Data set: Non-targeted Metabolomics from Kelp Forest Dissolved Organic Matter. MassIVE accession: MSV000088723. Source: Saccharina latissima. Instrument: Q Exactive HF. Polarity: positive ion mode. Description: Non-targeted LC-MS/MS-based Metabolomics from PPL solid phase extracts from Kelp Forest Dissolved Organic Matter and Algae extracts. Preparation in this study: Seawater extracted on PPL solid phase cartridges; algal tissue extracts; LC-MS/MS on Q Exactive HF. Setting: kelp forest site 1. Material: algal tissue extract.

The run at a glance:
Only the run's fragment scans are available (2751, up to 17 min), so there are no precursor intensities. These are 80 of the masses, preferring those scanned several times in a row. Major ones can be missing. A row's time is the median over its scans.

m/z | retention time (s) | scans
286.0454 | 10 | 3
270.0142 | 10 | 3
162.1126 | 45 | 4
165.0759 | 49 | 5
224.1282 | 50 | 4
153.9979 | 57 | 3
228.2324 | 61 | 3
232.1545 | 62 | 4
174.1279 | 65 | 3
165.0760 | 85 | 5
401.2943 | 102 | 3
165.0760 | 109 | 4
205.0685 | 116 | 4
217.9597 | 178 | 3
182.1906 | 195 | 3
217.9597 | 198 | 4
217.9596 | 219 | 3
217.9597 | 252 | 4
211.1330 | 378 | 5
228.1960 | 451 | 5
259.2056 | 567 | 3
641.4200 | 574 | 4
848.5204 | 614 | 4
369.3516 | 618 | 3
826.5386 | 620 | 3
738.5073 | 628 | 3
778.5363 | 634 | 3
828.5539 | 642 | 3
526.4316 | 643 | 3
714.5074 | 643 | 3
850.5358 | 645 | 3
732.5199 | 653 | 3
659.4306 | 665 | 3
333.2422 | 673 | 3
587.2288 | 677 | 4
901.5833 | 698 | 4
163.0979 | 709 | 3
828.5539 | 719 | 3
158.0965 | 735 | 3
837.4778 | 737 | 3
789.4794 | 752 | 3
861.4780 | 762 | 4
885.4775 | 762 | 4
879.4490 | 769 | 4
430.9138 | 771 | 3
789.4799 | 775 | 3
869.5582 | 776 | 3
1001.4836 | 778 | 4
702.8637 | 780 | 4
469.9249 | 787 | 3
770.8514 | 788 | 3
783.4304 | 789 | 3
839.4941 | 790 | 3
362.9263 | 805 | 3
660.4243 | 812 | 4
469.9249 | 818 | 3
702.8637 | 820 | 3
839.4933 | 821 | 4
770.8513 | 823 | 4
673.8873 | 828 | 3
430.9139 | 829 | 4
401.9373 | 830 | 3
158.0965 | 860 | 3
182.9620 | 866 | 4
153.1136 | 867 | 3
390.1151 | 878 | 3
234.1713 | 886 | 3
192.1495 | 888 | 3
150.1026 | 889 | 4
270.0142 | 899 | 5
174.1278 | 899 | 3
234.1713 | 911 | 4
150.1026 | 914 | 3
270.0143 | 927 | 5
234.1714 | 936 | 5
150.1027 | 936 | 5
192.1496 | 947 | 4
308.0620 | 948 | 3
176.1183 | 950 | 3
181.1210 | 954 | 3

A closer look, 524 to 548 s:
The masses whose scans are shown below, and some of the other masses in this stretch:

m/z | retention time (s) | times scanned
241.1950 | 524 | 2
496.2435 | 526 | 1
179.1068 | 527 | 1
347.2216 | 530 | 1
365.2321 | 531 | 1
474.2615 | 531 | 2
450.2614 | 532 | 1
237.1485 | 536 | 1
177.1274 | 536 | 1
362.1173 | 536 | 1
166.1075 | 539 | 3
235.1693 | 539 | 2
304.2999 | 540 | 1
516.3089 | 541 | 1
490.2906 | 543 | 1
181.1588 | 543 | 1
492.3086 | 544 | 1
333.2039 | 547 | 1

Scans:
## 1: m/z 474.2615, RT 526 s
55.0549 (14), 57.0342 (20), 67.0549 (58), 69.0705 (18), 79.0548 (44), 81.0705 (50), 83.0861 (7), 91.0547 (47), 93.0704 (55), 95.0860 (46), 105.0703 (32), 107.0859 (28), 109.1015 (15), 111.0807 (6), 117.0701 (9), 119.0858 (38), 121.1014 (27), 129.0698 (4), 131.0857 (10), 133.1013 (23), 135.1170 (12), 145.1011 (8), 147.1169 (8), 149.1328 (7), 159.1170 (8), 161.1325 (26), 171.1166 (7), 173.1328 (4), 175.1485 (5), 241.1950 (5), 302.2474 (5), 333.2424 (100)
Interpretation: Fragments: 95.0860 C7H11+, 93.0704 C7H9+, 91.0547 C7H7+, 81.0705 C6H9+, 79.0548 C6H7+, 67.0549 C5H7+. Level 3: LPE 18:4 | C23H40NO7P | [M+H]+.

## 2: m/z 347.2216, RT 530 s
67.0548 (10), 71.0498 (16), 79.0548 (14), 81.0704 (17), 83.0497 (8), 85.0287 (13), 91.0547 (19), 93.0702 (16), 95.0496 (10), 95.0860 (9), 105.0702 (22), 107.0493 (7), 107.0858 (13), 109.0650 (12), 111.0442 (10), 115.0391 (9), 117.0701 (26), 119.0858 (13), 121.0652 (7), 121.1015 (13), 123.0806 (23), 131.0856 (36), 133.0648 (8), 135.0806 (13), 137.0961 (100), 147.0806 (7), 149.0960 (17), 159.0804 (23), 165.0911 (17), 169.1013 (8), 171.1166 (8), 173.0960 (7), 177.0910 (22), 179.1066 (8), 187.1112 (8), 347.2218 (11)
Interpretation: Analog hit: 4-Androsten-11beta-ol-3,17-dione | CC12CC(O)C3C(CCC4=CC(=O)CCC43C)C1CCC2=O | [M+H]+ | delta +44.0262 | +C2H4O. So [M+H]+ of C21H30O4. Treat the relationship as a lead only.

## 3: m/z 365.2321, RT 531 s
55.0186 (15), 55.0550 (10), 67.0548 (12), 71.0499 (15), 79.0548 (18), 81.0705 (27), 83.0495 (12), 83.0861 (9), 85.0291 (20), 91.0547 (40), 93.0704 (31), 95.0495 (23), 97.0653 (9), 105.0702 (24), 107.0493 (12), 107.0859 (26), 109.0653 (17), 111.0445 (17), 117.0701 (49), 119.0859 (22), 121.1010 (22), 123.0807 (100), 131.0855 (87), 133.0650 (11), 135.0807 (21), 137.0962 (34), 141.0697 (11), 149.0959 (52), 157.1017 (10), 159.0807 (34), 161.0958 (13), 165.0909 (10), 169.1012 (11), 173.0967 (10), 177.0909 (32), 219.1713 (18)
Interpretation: Assigned ions: 149.0959 C10H13O+, 131.0855 C10H11+, 123.0807 C8H11O+, 117.0701 C9H9+. Tentatively the lipid FA 20:5;O3 methyl ester (C21H32O5, [M+H]+). (p = 0.50)

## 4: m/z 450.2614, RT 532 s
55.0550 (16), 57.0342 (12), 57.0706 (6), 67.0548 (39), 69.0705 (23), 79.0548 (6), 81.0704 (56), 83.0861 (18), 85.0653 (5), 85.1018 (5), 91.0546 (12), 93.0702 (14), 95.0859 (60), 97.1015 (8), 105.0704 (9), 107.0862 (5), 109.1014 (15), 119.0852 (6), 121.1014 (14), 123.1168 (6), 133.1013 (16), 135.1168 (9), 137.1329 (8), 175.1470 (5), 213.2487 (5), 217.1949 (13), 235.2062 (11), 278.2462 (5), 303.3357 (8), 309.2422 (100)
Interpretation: Fragment formulas: 95.0859 C7H11+, 81.0704 C6H9+, 69.0705 C5H9+, 67.0548 C5H7+. LPE 16:2, C21H40NO7P, [M+H]+; lysophosphatidylethanolamine by its class-specific fragments. Double-bond position and branching are not determined.

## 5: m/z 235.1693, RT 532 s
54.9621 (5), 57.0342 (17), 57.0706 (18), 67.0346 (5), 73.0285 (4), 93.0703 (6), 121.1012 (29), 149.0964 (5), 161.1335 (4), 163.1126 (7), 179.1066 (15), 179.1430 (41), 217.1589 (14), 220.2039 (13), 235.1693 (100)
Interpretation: Assigned ions: 179.1430 C12H19O+, 121.1012 C9H13+, 57.0706 C4H9+. Composition C15H23O2+; not identified further. (p = 1.00)

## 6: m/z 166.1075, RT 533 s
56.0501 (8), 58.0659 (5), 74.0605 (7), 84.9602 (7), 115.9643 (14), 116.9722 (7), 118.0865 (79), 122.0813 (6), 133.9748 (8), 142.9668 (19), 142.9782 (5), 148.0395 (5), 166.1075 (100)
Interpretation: Fragment formulas: 122.0813 C4H12NO3+, 118.0865 C5H12NO2+, 74.0605 C3H8NO+, 58.0659 C3H8N+, 56.0501 C3H6N+. Composition C6H16NO4+; not identified further. (p = 0.93).
Chance of each structure for C6H15NO4 [M+H]+:
  2-hydroxy-N,N-bis(2-hydroxyethyl)ethanamine oxide, [O-][N+](CCO)(CCO)CCO: 0.48
  other: 0.52

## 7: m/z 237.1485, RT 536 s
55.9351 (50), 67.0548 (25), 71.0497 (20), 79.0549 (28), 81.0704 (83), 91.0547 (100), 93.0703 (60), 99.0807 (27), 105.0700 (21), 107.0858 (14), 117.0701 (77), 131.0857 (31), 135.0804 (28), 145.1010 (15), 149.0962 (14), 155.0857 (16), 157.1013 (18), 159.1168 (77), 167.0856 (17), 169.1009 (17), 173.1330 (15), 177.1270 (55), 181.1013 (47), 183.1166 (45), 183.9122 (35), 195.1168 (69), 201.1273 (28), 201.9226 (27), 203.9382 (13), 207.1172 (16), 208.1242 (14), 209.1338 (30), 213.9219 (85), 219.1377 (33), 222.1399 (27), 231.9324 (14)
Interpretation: Fragments: 91.0547 C7H7+, 81.0704 C6H9+. Composition C14H21O3+; not identified further. (p = 0.99)

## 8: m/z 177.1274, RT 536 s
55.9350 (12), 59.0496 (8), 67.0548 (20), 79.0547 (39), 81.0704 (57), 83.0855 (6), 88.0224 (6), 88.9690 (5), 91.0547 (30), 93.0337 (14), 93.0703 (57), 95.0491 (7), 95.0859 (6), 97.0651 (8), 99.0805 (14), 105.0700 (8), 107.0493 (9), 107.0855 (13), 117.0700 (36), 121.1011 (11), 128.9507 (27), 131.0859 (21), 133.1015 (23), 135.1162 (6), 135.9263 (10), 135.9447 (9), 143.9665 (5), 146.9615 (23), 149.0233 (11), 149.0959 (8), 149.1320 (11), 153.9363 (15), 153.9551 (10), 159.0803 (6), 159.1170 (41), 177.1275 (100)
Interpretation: Fragments: 93.0703 C7H9+, 81.0704 C6H9+. Composition C12H17O+; not identified further. (p = 1.00)

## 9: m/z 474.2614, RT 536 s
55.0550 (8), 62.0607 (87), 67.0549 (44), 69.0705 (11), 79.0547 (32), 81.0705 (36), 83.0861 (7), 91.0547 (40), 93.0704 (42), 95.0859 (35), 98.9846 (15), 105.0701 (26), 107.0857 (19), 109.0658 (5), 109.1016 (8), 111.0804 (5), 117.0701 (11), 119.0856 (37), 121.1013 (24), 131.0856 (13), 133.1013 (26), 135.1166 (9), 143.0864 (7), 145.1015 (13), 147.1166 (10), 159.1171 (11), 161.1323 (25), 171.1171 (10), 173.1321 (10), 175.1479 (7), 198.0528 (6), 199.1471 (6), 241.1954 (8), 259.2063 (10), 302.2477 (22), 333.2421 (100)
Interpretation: Assigned ions: 93.0704 C7H9+, 91.0547 C7H7+, 67.0549 C5H7+, 62.0607 C2H8NO+. Level 3: LPE 18:4 | C23H40NO7P | [M+H]+.

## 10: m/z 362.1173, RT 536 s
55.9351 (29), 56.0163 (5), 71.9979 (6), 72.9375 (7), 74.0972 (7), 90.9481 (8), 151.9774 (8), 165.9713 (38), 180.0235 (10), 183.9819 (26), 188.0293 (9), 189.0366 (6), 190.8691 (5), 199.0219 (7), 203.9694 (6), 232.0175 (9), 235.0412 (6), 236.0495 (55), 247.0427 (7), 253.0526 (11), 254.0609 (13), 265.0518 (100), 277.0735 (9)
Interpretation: Formula candidates: C17H20N3O4S+, score 0.58. If right, neutral C17H19N3O4S, [M+H]+. Under C17H20N3O4S+: assigned ions: 254.0609 C10H12N3O3S+, 236.0495 C10H10N3O2S+, 232.0175 C10H6N3O2S+, 180.0235 C7H6N3OS+.

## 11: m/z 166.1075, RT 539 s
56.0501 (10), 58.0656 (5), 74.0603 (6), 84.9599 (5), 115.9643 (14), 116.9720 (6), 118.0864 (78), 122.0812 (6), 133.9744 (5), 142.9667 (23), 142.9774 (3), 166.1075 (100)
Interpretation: Composition C6H16NO4+; not identified further. (p = 0.93).
Chance of each structure for C6H15NO4 [M+H]+:
  2-hydroxy-N,N-bis(2-hydroxyethyl)ethanamine oxide, [O-][N+](CCO)(CCO)CCO: 0.48
  other: 0.52

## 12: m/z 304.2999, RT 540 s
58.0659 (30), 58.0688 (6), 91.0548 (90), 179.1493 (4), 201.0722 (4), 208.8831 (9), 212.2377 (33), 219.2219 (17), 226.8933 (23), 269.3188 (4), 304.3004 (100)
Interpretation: Fragment formulas: 212.2377 C14H30N+, 91.0548 C7H7+, 58.0659 C3H8N+. Benzododecinium, CCCCCCCCCCCC[N+](C)(C)Cc1ccccc1 or a close isomer (C21H38N, [M]+). (p = 0.96) Likely class: Benzene and substituted derivatives.

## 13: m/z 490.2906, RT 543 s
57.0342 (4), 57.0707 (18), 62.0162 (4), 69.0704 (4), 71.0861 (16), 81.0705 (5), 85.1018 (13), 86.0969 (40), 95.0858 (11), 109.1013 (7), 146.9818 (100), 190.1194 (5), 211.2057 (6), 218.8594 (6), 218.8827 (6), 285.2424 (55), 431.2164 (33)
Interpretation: Assigned product ions: 285.2424 C17H33O3+, 146.9818 C2H5NaO4P+, 86.0969 C5H12N+, 57.0707 C4H9+. Tentatively the lipid LPC 14:0 (C22H46NO7P, [M+Na]+). (p = 0.66)

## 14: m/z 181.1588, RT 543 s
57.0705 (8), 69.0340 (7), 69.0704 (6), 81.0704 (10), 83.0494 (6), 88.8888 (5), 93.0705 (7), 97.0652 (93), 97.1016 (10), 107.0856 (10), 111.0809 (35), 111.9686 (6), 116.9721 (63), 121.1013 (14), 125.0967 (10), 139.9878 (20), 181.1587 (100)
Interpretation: Assigned ions: 121.1013 C9H13+, 111.0809 C7H11O+, 97.0652 C6H9O+. Composition C12H21O+; not identified further. (p = 1.00) Likely class: Organooxygen compounds.

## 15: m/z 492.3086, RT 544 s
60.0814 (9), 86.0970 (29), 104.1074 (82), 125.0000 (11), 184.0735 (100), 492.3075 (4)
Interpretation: Fragment formulas: 184.0735 C5H15NO4P+, 125.0000 C2H6O4P+, 104.1074 C5H14NO+, 86.0970 C5H12N+, 60.0814 C3H10N+. lysophosphatidylcholine; LPC 16:2; C24H46NO7P; [M+H]+. The chain is known only by its carbons and double bonds.

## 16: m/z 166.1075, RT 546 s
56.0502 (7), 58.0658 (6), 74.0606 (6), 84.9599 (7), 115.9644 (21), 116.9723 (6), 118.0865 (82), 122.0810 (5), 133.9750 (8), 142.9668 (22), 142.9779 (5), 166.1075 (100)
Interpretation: Fragments: 118.0865 C5H12NO2+, 56.0502 C3H6N+. Composition C6H16NO4+; not identified further. (p = 0.93).
Chance of each structure for C6H15NO4 [M+H]+:
  2-hydroxy-N,N-bis(2-hydroxyethyl)ethanamine oxide, [O-][N+](CCO)(CCO)CCO: 0.48
  other: 0.52

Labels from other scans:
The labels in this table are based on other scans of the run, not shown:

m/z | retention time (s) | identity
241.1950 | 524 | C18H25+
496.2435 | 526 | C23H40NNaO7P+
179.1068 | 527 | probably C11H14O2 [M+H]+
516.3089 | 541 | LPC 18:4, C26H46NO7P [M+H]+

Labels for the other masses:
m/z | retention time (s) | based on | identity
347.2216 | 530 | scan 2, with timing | probably [M+H-H2O]+ of the molecule that gives 365.2321 (tentatively FA 20:5;O3 methyl ester)
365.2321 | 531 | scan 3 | tentatively FA 20:5;O3 methyl ester, C21H32O5 [M+H]+
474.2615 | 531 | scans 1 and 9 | LPE 18:4, C23H40NO7P [M+H]+
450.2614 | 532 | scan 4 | LPE 16:2, C21H40NO7P [M+H]+
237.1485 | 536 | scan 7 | C14H21O3+
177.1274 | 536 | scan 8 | C12H17O+
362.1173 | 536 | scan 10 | no label
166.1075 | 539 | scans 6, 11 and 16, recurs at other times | C6H16NO4+ (perhaps background, or a peak's tail)
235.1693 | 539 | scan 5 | C15H23O2+
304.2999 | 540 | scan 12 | Benzododecinium or an isomer, C21H38N [M]+, usually a lab contaminant
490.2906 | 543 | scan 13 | tentatively LPC 14:0, C22H46NO7P [M+Na]+
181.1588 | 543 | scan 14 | C12H21O+
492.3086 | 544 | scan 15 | LPC 16:2, C24H46NO7P [M+H]+
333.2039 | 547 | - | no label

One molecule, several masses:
- At 531 s, 2 masses probably come from one molecule, tentatively FA 20:5;O3 methyl ester (C21H32O5): 365.2321 [M+H]+ and 347.2216 [M+H-H2O]+.